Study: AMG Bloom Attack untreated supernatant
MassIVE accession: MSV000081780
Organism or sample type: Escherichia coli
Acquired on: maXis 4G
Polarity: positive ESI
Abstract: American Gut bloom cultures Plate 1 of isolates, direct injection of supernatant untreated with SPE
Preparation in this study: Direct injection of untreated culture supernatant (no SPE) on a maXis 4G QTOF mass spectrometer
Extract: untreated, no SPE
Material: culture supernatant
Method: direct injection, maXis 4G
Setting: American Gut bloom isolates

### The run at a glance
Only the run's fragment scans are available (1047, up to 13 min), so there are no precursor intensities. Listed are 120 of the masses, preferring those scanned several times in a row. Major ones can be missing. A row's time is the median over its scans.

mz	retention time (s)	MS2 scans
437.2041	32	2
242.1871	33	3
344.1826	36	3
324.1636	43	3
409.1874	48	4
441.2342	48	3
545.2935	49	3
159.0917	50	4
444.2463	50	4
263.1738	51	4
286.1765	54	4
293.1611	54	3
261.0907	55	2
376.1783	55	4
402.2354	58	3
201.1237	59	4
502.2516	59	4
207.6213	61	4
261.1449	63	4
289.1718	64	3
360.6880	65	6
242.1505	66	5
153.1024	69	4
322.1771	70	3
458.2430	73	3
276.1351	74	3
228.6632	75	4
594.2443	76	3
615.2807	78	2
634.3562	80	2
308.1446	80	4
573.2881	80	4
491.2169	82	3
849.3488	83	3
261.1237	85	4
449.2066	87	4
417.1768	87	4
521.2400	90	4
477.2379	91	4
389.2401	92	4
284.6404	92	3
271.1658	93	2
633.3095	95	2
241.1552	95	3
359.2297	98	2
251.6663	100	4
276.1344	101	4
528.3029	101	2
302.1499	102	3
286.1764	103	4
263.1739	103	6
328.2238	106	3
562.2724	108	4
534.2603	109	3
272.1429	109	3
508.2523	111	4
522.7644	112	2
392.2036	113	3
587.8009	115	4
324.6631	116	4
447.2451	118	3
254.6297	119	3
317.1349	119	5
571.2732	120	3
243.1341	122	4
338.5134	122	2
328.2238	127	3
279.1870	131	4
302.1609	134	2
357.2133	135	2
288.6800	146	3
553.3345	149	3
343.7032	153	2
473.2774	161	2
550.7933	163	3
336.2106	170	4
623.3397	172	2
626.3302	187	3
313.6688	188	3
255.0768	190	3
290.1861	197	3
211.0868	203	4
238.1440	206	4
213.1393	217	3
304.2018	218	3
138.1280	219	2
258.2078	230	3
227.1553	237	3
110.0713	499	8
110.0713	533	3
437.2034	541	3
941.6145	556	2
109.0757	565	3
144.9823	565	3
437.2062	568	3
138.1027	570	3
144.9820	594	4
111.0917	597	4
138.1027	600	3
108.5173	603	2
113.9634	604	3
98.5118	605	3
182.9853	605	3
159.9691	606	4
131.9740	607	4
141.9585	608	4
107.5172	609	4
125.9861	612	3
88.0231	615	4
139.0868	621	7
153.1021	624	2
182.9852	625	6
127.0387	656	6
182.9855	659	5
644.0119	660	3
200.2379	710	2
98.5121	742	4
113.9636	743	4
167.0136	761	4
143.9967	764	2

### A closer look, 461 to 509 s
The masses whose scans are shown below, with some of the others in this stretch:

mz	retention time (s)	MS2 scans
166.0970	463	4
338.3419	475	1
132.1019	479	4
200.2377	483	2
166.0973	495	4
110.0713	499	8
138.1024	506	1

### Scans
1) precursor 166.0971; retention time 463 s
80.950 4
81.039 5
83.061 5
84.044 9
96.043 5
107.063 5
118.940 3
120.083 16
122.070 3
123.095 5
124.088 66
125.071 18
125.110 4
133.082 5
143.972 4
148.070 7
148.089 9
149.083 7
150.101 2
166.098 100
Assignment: Best ion formula, uncertain: C8H12N3O+. This scan alone may not settle the call.
Peak assignments:
  83.061 = C4H7N2+
  84.044 = C4H6NO+
  124.088 = C6H10N3+
  125.071 = C6H9N2O+
  166.098 = C8H12N3O+ precursor

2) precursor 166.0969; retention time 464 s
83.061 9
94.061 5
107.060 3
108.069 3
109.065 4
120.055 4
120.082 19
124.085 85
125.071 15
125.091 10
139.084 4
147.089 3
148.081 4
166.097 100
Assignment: Best ion formula, uncertain: C8H12N3O+. This scan alone may not settle the call.

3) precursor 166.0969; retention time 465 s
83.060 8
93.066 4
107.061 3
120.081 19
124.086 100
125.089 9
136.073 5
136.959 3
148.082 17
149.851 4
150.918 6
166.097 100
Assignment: Likely formula C8H11N3O ([M+H]+, ion C8H12N3O+).
Chance of each structure for C8H11N3O [M+H]+:
  0.05 N-(2,4-diaminophenyl)acetamide, CC(=O)Nc1ccc(N)cc1N
  0.03 CC(=O)Nc1nc(N)ccc1C (in silico)
  0.03 CC(=O)Nc1ccc(C)c(N)n1 (in silico)
  0.03 CC(=O)Nc1cc(C)cc(N)n1 (in silico)
  0.86 none of these
Peak assignments:
  83.060 = C4H7N2+
  124.086 = C6H10N3+
  166.097 = C8H12N3O+ precursor

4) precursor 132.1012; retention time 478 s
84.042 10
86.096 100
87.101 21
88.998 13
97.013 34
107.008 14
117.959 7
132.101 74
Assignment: Neutral losses: CH2O2 to 86.096. By mass alone: 86.096 C5H12N+.

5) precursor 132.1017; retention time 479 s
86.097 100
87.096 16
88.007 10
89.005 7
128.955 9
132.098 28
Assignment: Likely formula C6H13NO2 ([M+H]+, ion C6H14NO2+). Class: Carboxylic acids and derivatives.
Chance of each structure for C6H13NO2 [M+H]+:
  0.34 Leucine, CC(C)CC(N)C(=O)O
  0.66 none of these
Peak assignments:
  86.097 = C5H12N+

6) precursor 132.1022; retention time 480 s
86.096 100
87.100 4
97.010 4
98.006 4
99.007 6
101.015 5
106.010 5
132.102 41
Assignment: Likely formula C6H13NO2 ([M+H]+, ion C6H14NO2+). Class: Carboxylic acids and derivatives. This scan alone may not settle the call.
Chance of each structure for C6H13NO2 [M+H]+:
  0.47 Leucine, CC(C)CC(N)C(=O)O
  0.06 Isoleucine, CCC(C)C(N)C(=O)O
  0.47 none of these
Peak assignments:
  86.096 = C5H12N+
  132.102 = C6H14NO2+ precursor

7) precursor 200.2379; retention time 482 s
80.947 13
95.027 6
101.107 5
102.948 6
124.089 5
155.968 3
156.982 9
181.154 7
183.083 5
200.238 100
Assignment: Composition C13H30N+; not identified further.

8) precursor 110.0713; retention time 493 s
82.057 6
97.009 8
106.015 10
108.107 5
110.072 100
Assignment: Likely formula C5H7N3 ([M+H]+, ion C5H8N3+).

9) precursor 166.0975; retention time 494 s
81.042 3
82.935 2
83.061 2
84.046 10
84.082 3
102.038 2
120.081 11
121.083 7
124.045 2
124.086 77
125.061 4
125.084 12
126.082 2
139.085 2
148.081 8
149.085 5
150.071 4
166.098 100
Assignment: Likely formula C8H11N3O ([M+H]+, ion C8H12N3O+). This scan alone may not settle the call.
Chance of each structure for C8H11N3O [M+H]+:
  0.07 N-(2,5-dimethylpyrimidin-4-yl)acetamide, CC(=O)Nc1nc(C)ncc1C (in silico)
  0.03 N-(4,6-dimethylpyrimidin-2-yl)acetamide, CC(=O)Nc1nc(C)cc(C)n1
  0.90 none of these
Peak assignments:
  124.086 = C6H10N3+
  166.098 = C8H12N3O+ precursor

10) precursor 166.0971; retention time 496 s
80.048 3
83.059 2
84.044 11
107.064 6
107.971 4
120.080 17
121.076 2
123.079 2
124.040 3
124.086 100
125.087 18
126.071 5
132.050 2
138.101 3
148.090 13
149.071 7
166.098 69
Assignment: Likely formula C8H11N3O ([M+H]+, ion C8H12N3O+).
Chance of each structure for C8H11N3O [M+H]+:
  0.09 N-(2,5-dimethylpyrimidin-4-yl)acetamide, CC(=O)Nc1nc(C)ncc1C (in silico)
  0.04 CC(=O)Nc1cnc(C)nc1C (in silico)
  0.04 CC(=O)Nc1nc(C)cnc1C (in silico)
  0.83 none of these
Peak assignments:
  84.044 = C4H6NO+
  124.086 = C6H10N3+
  149.071 = C8H9N2O+
  166.098 = C8H12N3O+ precursor

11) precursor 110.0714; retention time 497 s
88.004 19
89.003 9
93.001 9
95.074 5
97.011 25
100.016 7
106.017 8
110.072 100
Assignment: Composition C5H8N3+; not identified further. This scan alone may not settle the call.

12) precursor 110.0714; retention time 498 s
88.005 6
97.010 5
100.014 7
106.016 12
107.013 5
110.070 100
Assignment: Composition C5H8N3+; not identified further. This scan alone may not settle the call.

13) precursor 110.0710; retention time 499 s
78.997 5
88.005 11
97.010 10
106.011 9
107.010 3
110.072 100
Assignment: Likely formula C5H7N3 ([M+H]+, ion C5H8N3+).

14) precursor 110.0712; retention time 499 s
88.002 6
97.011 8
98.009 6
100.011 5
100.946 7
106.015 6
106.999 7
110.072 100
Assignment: Best ion formula, uncertain: C5H8N3+.

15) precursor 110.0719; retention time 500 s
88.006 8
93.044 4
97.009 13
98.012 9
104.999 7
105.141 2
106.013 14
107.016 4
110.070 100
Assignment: Likely formula C5H7N3 ([M+H]+, ion C5H8N3+).

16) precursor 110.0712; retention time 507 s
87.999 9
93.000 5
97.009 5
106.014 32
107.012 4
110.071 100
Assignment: Best ion formula, uncertain: C5H8N3+.

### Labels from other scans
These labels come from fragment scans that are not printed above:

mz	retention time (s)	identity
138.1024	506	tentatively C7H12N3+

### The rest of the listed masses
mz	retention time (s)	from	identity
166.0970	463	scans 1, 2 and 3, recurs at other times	probably C8H11N3O [M+H]+ (perhaps background, or a peak's tail)
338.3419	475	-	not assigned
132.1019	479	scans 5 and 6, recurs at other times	probably C6H13NO2 [M+H]+ (perhaps background, or a peak's tail)
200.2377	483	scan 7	probably C13H30N+
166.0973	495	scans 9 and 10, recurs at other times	probably C8H11N3O [M+H]+ (perhaps background, or a peak's tail)
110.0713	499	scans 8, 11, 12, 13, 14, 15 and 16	probably C5H7N3 [M+H]+